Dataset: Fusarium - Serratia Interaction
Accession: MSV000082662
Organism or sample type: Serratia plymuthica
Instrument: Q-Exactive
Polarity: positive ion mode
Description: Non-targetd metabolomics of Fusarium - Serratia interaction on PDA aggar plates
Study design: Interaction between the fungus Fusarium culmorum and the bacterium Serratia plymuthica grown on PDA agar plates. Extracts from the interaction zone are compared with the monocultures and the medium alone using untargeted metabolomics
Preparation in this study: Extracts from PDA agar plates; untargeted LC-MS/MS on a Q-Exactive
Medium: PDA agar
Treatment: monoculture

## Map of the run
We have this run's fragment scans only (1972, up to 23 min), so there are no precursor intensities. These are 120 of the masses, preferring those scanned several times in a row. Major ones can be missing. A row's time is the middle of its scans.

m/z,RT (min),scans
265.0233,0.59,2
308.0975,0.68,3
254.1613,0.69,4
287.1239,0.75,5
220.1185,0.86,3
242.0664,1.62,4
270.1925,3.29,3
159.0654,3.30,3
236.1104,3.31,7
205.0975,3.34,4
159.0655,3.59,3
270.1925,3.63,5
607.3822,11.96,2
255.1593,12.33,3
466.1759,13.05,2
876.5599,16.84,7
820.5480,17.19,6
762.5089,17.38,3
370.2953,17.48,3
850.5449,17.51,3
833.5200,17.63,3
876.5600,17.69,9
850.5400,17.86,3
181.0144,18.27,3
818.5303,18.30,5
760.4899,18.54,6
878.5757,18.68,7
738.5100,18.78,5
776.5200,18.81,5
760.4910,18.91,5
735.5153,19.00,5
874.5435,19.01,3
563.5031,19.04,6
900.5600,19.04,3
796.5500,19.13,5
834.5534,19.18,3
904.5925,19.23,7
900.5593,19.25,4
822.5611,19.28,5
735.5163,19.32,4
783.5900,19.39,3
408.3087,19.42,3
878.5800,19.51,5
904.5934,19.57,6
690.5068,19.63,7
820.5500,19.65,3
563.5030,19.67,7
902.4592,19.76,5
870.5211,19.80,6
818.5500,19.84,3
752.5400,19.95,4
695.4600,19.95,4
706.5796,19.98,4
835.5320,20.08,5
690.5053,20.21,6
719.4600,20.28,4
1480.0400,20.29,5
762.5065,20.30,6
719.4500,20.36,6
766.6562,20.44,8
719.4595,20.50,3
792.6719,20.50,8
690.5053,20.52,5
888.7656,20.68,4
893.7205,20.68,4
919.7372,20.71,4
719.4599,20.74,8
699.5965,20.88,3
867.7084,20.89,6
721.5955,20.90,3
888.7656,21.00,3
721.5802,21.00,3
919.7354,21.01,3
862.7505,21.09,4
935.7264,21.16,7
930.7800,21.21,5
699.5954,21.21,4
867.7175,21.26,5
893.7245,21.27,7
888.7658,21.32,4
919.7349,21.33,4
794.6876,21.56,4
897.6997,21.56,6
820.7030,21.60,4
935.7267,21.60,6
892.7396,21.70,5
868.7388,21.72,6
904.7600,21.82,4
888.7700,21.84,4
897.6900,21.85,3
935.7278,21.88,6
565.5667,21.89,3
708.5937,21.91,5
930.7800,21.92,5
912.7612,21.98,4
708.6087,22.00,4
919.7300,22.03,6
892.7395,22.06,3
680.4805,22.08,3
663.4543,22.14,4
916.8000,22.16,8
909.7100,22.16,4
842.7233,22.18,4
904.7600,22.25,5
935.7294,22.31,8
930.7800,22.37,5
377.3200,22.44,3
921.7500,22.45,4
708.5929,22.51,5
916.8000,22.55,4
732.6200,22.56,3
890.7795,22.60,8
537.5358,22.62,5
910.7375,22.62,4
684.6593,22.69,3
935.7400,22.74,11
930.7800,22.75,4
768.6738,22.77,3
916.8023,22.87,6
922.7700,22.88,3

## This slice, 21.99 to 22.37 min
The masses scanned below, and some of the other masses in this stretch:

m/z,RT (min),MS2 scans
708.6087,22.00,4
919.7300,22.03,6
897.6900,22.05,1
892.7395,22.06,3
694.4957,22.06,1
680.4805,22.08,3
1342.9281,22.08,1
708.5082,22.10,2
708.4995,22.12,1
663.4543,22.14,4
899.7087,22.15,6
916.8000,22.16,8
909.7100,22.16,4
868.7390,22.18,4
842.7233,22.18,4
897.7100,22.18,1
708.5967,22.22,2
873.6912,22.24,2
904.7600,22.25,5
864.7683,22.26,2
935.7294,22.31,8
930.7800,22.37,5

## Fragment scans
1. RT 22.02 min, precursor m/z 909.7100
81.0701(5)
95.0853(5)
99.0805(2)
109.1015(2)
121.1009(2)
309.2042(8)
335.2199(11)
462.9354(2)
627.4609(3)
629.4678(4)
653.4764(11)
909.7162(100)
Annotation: Fragments with one fitting formula: 121.1009 C9H13+, 109.1015 C8H13+, 99.0805 C6H11O+, 95.0853 C7H11+, 81.0701 C6H9+.

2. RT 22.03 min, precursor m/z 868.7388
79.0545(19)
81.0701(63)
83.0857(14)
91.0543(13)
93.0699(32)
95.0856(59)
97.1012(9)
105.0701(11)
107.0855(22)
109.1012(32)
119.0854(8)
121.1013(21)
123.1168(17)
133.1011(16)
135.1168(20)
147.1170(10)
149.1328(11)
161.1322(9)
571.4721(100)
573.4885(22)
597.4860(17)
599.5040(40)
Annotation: triacylglycerol; TG 52:6; C55H94O6; [M+NH4]+.
Peak formulas, by exact mass:
- 599.5040 = C39H67O4+
- 597.4860 = C39H65O4+
- 573.4885 = C37H65O4+
- 571.4721 = C37H63O4+
- 161.1322 = C12H17+
- 149.1328 = C11H17+
- 147.1170 = C11H15+
- 135.1168 = C10H15+
- 133.1011 = C10H13+
- 123.1168 = C9H15+
- 121.1013 = C9H13+
- 119.0854 = C9H11+
- 109.1012 = C8H13+
- 107.0855 = C8H11+
- 105.0701 = C8H9+
- 97.1012 = C7H13+
- 95.0856 = C7H11+
- 93.0699 = C7H9+
- 91.0543 = C7H7+
- 83.0857 = C6H11+
- 81.0701 = C6H9+
- 79.0545 = C6H7+

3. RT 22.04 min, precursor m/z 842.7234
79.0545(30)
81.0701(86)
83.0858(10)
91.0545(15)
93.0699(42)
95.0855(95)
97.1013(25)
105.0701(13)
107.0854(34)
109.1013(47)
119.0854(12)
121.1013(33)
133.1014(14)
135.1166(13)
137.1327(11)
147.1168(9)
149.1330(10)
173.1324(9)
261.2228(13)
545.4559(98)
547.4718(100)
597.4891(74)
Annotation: Lipid: TG 50:5 (C53H92O6, [M+NH4]+).
Peak formulas, by exact mass:
- 597.4891 = C39H65O4+
- 547.4718 = C35H63O4+
- 545.4559 = C35H61O4+
- 261.2228 = C18H29O+
- 173.1324 = C13H17+
- 149.1330 = C11H17+
- 147.1168 = C11H15+
- 137.1327 = C10H17+
- 135.1166 = C10H15+
- 133.1014 = C10H13+
- 121.1013 = C9H13+
- 119.0854 = C9H11+
- 109.1013 = C8H13+
- 107.0854 = C8H11+
- 105.0701 = C8H9+
- 97.1013 = C7H13+
- 95.0855 = C7H11+
- 93.0699 = C7H9+
- 91.0545 = C7H7+
- 83.0858 = C6H11+
- 81.0701 = C6H9+
- 79.0545 = C6H7+

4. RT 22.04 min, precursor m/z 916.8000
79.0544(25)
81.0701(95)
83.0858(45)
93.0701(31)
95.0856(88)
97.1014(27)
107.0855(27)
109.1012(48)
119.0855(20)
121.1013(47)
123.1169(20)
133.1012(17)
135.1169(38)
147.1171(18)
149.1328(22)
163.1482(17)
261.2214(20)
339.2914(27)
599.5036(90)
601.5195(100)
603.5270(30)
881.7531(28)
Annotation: Ion formula C57H106NO7+; adduct and structure open. Class: Glycerolipids.
Peak formulas, by exact mass:
- 601.5195 = C39H69O4+
- 599.5036 = C39H67O4+
- 339.2914 = C24H37N+•
- 261.2214 = C18H29O+
- 163.1482 = C12H19+
- 149.1328 = C11H17+
- 147.1171 = C11H15+
- 135.1169 = C10H15+
- 133.1012 = C10H13+
- 123.1169 = C9H15+
- 121.1013 = C9H13+
- 119.0855 = C9H11+
- 109.1012 = C8H13+
- 107.0855 = C8H11+
- 97.1014 = C7H13+
- 95.0856 = C7H11+
- 93.0701 = C7H9+
- 83.0858 = C6H11+
- 81.0701 = C6H9+
- 79.0544 = C6H7+

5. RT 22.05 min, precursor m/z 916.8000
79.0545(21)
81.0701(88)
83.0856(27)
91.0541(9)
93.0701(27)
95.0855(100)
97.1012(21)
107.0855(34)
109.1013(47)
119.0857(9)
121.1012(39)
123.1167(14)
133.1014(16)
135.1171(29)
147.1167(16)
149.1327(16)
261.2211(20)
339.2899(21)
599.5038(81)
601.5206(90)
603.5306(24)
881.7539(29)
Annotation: Tentative composition C57H106NO7+.
Peak formulas, by exact mass:
- 601.5206 = C39H69O4+
- 599.5038 = C39H67O4+
- 339.2899 = C21H39O3+
- 261.2211 = C18H29O+
- 149.1327 = C11H17+
- 147.1167 = C11H15+
- 135.1171 = C10H15+
- 133.1014 = C10H13+
- 123.1167 = C9H15+
- 121.1012 = C9H13+
- 119.0857 = C9H11+
- 109.1013 = C8H13+
- 107.0855 = C8H11+
- 97.1012 = C7H13+
- 95.0855 = C7H11+
- 93.0701 = C7H9+
- 91.0541 = C7H7+
- 83.0856 = C6H11+
- 81.0701 = C6H9+
- 79.0545 = C6H7+

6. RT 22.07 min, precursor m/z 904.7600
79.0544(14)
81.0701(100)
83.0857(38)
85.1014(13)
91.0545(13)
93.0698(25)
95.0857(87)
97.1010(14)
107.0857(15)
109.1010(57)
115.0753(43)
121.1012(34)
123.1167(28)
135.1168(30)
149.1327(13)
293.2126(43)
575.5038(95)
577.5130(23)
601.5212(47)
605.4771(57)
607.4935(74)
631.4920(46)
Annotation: Tentative composition C55H102NO8+.
Peak formulas, by exact mass:
- 631.4920 = C39H67O6+
- 607.4935 = C37H67O6+
- 605.4771 = C37H65O6+
- 601.5212 = C39H69O4+
- 575.5038 = C37H67O4+
- 293.2126 = C18H29O3+
- 149.1327 = C11H17+
- 135.1168 = C10H15+
- 123.1167 = C9H15+
- 121.1012 = C9H13+
- 115.0753 = C6H11O2+
- 109.1010 = C8H13+
- 107.0857 = C8H11+
- 97.1010 = C7H13+
- 95.0857 = C7H11+
- 93.0698 = C7H9+
- 91.0545 = C7H7+
- 85.1014 = C6H13+
- 83.0857 = C6H11+
- 81.0701 = C6H9+
- 79.0544 = C6H7+

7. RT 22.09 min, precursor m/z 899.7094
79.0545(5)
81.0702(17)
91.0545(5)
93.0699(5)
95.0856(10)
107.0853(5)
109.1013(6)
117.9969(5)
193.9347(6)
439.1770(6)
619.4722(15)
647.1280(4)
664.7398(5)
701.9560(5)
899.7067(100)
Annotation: Tentative composition C57H96NaO6+.
Peak formulas, by exact mass:
- 899.7067 = C57H96NaO6+ precursor
- 109.1013 = C8H13+
- 107.0853 = C8H11+
- 95.0856 = C7H11+
- 93.0699 = C7H9+
- 91.0545 = C7H7+
- 81.0702 = C6H9+
- 79.0545 = C6H7+

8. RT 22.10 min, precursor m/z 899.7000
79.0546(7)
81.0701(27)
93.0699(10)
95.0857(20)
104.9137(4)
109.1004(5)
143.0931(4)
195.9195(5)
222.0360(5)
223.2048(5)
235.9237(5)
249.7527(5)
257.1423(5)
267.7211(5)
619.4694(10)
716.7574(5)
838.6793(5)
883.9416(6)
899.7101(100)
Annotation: Tentative composition C57H94NaO6+.

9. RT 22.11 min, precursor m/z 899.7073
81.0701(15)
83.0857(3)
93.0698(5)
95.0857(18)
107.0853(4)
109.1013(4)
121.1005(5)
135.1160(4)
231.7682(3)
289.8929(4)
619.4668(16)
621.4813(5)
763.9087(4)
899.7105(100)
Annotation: Fragments with one fitting formula: 121.1005 C9H13+, 109.1013 C8H13+, 107.0853 C8H11+, 95.0857 C7H11+, 93.0698 C7H9+, 83.0857 C6H11+, 81.0701 C6H9+.

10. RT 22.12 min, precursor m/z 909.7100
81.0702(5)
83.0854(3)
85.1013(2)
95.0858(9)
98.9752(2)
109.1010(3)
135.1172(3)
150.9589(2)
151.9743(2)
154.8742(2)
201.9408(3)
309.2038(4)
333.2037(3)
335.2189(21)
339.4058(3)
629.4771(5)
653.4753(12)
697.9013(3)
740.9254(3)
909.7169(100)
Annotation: Fragments with one fitting formula: 135.1172 C10H15+, 109.1010 C8H13+, 95.0858 C7H11+, 85.1013 C6H13+, 83.0854 C6H11+, 81.0702 C6H9+.

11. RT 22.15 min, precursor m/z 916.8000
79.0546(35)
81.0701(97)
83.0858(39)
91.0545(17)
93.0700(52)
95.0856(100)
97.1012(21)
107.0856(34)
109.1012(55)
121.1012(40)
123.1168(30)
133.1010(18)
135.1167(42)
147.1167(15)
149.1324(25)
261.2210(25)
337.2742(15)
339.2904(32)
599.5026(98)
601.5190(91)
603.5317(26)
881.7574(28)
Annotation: Tentative composition C57H106NO7+.
Peak formulas, by exact mass:
- 881.7574 = C57H101O6+ loss of H2O + NH3
- 601.5190 = C39H69O4+
- 599.5026 = C39H67O4+
- 339.2904 = C21H39O3+
- 337.2742 = C21H37O3+
- 261.2210 = C18H29O+
- 149.1324 = C11H17+
- 147.1167 = C11H15+
- 135.1167 = C10H15+
- 133.1010 = C10H13+
- 123.1168 = C9H15+
- 121.1012 = C9H13+
- 109.1012 = C8H13+
- 107.0856 = C8H11+
- 97.1012 = C7H13+
- 95.0856 = C7H11+
- 93.0700 = C7H9+
- 91.0545 = C7H7+
- 83.0858 = C6H11+
- 81.0701 = C6H9+
- 79.0546 = C6H7+

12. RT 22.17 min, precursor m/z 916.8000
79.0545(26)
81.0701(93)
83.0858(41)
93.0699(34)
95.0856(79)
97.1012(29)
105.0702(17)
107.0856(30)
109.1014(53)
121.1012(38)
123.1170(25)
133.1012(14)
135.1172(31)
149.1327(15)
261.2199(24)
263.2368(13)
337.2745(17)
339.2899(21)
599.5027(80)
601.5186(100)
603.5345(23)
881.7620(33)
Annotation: Tentative composition C57H106NO7+.
Peak formulas, by exact mass:
- 881.7620 = C57H101O6+ loss of H2O + NH3
- 603.5345 = C39H71O4+
- 601.5186 = C39H69O4+
- 599.5027 = C39H67O4+
- 339.2899 = C21H39O3+
- 337.2745 = C21H37O3+
- 263.2368 = C18H31O+
- 149.1327 = C11H17+
- 135.1172 = C10H15+
- 133.1012 = C10H13+
- 123.1170 = C9H15+
- 121.1012 = C9H13+
- 109.1014 = C8H13+
- 107.0856 = C8H11+
- 105.0702 = C8H9+
- 97.1012 = C7H13+
- 95.0856 = C7H11+
- 93.0699 = C7H9+
- 83.0858 = C6H11+
- 81.0701 = C6H9+
- 79.0545 = C6H7+

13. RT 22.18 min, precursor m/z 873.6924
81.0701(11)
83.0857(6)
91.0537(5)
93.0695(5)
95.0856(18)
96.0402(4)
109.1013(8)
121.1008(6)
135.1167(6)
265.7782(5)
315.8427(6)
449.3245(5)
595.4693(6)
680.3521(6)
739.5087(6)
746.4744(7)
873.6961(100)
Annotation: Appears at about the same time as scan 2, and together they fit one molecule, C55H94O6, as [M+NH4]+ there and [M+Na]+ here. So this ion is probably C55H94NaO6+.
Peak formulas, by exact mass:
- 873.6961 = C55H94NaO6+ precursor
- 595.4693 = C37H64NaO4+
- 135.1167 = C10H15+
- 121.1008 = C9H13+
- 109.1013 = C8H13+
- 95.0856 = C7H11+
- 93.0695 = C7H9+
- 91.0537 = C7H7+
- 83.0857 = C6H11+
- 81.0701 = C6H9+

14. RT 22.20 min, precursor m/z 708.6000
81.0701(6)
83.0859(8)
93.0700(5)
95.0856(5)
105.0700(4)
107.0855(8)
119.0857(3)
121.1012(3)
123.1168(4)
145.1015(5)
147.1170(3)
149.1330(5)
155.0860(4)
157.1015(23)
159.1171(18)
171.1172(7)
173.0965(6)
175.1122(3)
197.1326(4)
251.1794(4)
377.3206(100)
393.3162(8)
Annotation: Fragments with one fitting formula: 171.1172 C13H15+, 159.1171 C12H15+, 157.1015 C12H13+, 107.0855 C8H11+, 95.0856 C7H11+, 93.0700 C7H9+, 83.0859 C6H11+, 81.0701 C6H9+. Tentative formulas, best first: C39H82NO9+ 0.32.

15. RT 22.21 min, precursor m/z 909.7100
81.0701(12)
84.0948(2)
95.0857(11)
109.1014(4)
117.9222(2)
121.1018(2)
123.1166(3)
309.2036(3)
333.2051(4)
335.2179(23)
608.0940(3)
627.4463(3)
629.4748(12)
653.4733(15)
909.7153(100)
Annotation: Fragments with one fitting formula: 123.1166 C9H15+, 121.1018 C9H13+, 109.1014 C8H13+, 95.0857 C7H11+, 81.0701 C6H9+.

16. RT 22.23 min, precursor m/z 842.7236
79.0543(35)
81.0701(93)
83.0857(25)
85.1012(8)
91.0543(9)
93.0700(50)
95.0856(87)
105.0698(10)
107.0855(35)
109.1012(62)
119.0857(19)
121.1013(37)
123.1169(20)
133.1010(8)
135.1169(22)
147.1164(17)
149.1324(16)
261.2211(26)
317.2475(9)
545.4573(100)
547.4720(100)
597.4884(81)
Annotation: triacylglycerol; TG 50:5; C53H92O6; [M+NH4]+.
Peak formulas, by exact mass:
- 597.4884 = C39H65O4+
- 547.4720 = C35H63O4+
- 545.4573 = C35H61O4+
- 317.2475 = C21H33O2+
- 261.2211 = C18H29O+
- 149.1324 = C11H17+
- 147.1164 = C11H15+
- 135.1169 = C10H15+
- 133.1010 = C10H13+
- 123.1169 = C9H15+
- 121.1013 = C9H13+
- 119.0857 = C9H11+
- 109.1012 = C8H13+
- 107.0855 = C8H11+
- 105.0698 = C8H9+
- 95.0856 = C7H11+
- 93.0700 = C7H9+
- 91.0543 = C7H7+
- 85.1012 = C6H13+
- 83.0857 = C6H11+
- 81.0701 = C6H9+
- 79.0543 = C6H7+

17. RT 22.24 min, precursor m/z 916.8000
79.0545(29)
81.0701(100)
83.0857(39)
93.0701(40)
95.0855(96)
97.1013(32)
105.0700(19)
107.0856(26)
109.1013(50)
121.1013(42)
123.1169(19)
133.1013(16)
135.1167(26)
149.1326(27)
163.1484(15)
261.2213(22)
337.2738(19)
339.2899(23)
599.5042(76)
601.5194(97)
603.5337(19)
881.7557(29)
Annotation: Tentative composition C57H106NO7+.
Peak formulas, by exact mass:
- 881.7557 = C57H101O6+ loss of H2O + NH3
- 603.5337 = C39H71O4+
- 601.5194 = C39H69O4+
- 599.5042 = C39H67O4+
- 339.2899 = C21H39O3+
- 337.2738 = C21H37O3+
- 261.2213 = C18H29O+
- 163.1484 = C12H19+
- 149.1326 = C11H17+
- 135.1167 = C10H15+
- 133.1013 = C10H13+
- 123.1169 = C9H15+
- 121.1013 = C9H13+
- 109.1013 = C8H13+
- 107.0856 = C8H11+
- 105.0700 = C8H9+
- 97.1013 = C7H13+
- 95.0855 = C7H11+
- 93.0701 = C7H9+
- 83.0857 = C6H11+
- 81.0701 = C6H9+
- 79.0545 = C6H7+

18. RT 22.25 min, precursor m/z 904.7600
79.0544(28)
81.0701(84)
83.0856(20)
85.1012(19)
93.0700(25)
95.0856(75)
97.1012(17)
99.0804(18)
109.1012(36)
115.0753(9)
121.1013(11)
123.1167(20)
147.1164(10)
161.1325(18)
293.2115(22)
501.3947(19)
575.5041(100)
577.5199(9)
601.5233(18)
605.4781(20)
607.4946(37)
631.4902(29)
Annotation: Tentative composition C55H102NO8+.
Peak formulas, by exact mass:
- 607.4946 = C37H67O6+
- 605.4781 = C37H65O6+
- 577.5199 = C37H69O4+
- 575.5041 = C37H67O4+
- 501.3947 = C32H53O4+
- 293.2115 = C18H29O3+
- 161.1325 = C12H17+
- 147.1164 = C11H15+
- 123.1167 = C9H15+
- 121.1013 = C9H13+
- 115.0753 = C6H11O2+
- 109.1012 = C8H13+
- 99.0804 = C6H11O+
- 97.1012 = C7H13+
- 95.0856 = C7H11+
- 93.0700 = C7H9+
- 85.1012 = C6H13+
- 83.0856 = C6H11+
- 81.0701 = C6H9+
- 79.0544 = C6H7+

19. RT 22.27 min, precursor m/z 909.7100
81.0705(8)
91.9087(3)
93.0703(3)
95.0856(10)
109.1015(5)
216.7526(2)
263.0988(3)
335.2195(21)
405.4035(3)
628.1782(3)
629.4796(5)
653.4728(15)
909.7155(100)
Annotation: Fragments with one fitting formula: 109.1015 C8H13+, 95.0856 C7H11+, 93.0703 C7H9+, 81.0705 C6H9+.

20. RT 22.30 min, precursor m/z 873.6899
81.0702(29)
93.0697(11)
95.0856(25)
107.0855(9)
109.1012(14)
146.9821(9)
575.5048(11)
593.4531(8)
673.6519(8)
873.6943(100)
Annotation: This mass peaks at the same time as that of scan 2, and together they fit one molecule, C55H94O6, as [M+NH4]+ there and [M+Na]+ here. The ion is then C55H94NaO6+.
Peak formulas, by exact mass:
- 873.6943 = C55H94NaO6+ precursor
- 673.6519 = C45H85O3+
- 593.4531 = C37H62NaO4+
- 575.5048 = C37H67O4+
- 109.1012 = C8H13+
- 107.0855 = C8H11+
- 95.0856 = C7H11+
- 93.0697 = C7H9+
- 81.0702 = C6H9+

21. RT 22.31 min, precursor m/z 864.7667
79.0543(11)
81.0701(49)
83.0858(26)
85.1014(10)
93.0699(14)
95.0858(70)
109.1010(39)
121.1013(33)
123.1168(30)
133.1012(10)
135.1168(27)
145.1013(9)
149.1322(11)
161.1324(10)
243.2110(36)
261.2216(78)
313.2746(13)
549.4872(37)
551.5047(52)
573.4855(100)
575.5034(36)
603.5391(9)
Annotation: Tentative composition C53H102NO7+.
Peak formulas, by exact mass:
- 575.5034 = C37H67O4+
- 551.5047 = C35H67O4+
- 549.4872 = C35H65O4+
- 313.2746 = C19H37O3+
- 261.2216 = C18H29O+
- 243.2110 = C18H27+
- 161.1324 = C12H17+
- 149.1322 = C11H17+
- 145.1013 = C11H13+
- 135.1168 = C10H15+
- 133.1012 = C10H13+
- 123.1168 = C9H15+
- 121.1013 = C9H13+
- 109.1010 = C8H13+
- 95.0858 = C7H11+
- 93.0699 = C7H9+
- 85.1014 = C6H13+
- 83.0858 = C6H11+
- 81.0701 = C6H9+
- 79.0543 = C6H7+

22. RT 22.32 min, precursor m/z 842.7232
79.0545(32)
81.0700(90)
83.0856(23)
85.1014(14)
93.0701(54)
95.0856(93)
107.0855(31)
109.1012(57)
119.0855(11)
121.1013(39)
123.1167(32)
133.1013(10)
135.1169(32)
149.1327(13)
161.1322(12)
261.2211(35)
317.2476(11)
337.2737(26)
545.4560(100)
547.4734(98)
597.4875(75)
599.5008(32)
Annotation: Tentative composition C51H97NNaO6+. Another ion of the same compound would help confirm this.
Peak formulas, by exact mass:
- 599.5008 = C37H68NaO4+
- 597.4875 = C37H66NaO4+
- 547.4734 = C35H63O4+
- 337.2737 = C21H37O3+
- 317.2476 = C21H33O2+
- 261.2211 = C18H29O+
- 161.1322 = C12H17+
- 149.1327 = C11H17+
- 135.1169 = C10H15+
- 133.1013 = C10H13+
- 123.1167 = C9H15+
- 121.1013 = C9H13+
- 119.0855 = C9H11+
- 109.1012 = C8H13+
- 107.0855 = C8H11+
- 95.0856 = C7H11+
- 93.0701 = C7H9+
- 85.1014 = C6H13+
- 83.0856 = C6H11+
- 81.0700 = C6H9+
- 79.0545 = C6H7+

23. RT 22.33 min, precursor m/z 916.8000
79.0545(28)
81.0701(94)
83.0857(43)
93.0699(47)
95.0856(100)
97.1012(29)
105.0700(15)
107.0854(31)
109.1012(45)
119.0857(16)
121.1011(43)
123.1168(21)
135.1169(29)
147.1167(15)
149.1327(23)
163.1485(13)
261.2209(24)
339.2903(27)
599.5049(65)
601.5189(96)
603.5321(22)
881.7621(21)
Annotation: Tentative composition C57H106NO7+.
Peak formulas, by exact mass:
- 881.7621 = C57H101O6+ loss of H2O + NH3
- 601.5189 = C39H69O4+
- 599.5049 = C39H67O4+
- 339.2903 = C21H39O3+
- 261.2209 = C18H29O+
- 163.1485 = C12H19+
- 149.1327 = C11H17+
- 147.1167 = C11H15+
- 135.1169 = C10H15+
- 123.1168 = C9H15+
- 121.1011 = C9H13+
- 119.0857 = C9H11+
- 109.1012 = C8H13+
- 107.0854 = C8H11+
- 105.0700 = C8H9+
- 97.1012 = C7H13+
- 95.0856 = C7H11+
- 93.0699 = C7H9+
- 83.0857 = C6H11+
- 81.0701 = C6H9+
- 79.0545 = C6H7+

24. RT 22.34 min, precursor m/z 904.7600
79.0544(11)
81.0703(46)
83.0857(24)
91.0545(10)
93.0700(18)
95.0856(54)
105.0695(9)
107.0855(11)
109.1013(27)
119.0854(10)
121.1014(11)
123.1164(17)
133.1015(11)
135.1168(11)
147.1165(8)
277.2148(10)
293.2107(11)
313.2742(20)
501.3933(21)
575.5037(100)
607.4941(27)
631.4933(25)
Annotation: Tentative composition C55H102NO8+.
Peak formulas, by exact mass:
- 631.4933 = C39H67O6+
- 607.4941 = C37H67O6+
- 575.5037 = C37H67O4+
- 501.3933 = C32H53O4+
- 313.2742 = C19H37O3+
- 293.2107 = C18H29O3+
- 147.1165 = C11H15+
- 135.1168 = C10H15+
- 133.1015 = C10H13+
- 123.1164 = C9H15+
- 121.1014 = C9H13+
- 119.0854 = C9H11+
- 109.1013 = C8H13+
- 107.0855 = C8H11+
- 105.0695 = C8H9+
- 95.0856 = C7H11+
- 93.0700 = C7H9+
- 91.0545 = C7H7+
- 83.0857 = C6H11+
- 81.0703 = C6H9+
- 79.0544 = C6H7+

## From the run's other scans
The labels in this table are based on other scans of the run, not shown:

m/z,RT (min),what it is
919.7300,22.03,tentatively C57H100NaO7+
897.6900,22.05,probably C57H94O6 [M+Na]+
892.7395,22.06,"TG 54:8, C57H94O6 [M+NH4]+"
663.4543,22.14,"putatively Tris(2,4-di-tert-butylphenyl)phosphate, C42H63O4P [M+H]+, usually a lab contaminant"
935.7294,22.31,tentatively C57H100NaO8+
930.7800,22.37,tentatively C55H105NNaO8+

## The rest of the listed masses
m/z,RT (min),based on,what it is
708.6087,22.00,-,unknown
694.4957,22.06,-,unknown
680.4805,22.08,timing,"probably [M+NH4]+ of the molecule that gives 663.4543 (putatively Tris(2,4-di-tert-butylphenyl)phosphate), usually a lab contaminant"
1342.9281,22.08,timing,"probably [2M+NH4]+ of the molecule that gives 663.4543 (putatively Tris(2,4-di-tert-butylphenyl)phosphate), usually a lab contaminant"
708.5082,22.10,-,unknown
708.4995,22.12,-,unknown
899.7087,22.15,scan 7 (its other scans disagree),tentatively C57H96NaO6+
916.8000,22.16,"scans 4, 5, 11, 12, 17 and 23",C57H106NO7+
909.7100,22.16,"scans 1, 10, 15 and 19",unknown
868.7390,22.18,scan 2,"TG 52:6, C55H94O6 [M+NH4]+"
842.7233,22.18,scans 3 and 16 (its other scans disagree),"TG 50:5, C53H92O6 [M+NH4]+"
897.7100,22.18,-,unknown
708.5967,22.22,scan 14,unknown
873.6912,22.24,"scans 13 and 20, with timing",probably [M+Na]+ of the molecule that gives 868.7390 (TG 52:6)
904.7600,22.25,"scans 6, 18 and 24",tentatively C55H102NO8+
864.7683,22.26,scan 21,tentatively C53H102NO7+

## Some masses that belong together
- At 22.14 min, 3 masses probably come from one molecule, putatively Tris(2,4-di-tert-butylphenyl)phosphate (C42H63O4P), usually a lab contaminant: 663.4543 [M+H]+, 680.4805 [M+NH4]+ and 1342.9281 [2M+NH4]+.
- At 22.18 min, 2 masses probably come from one molecule, TG 52:6 (C55H94O6): 868.7390 [M+NH4]+ and 873.6912 [M+Na]+.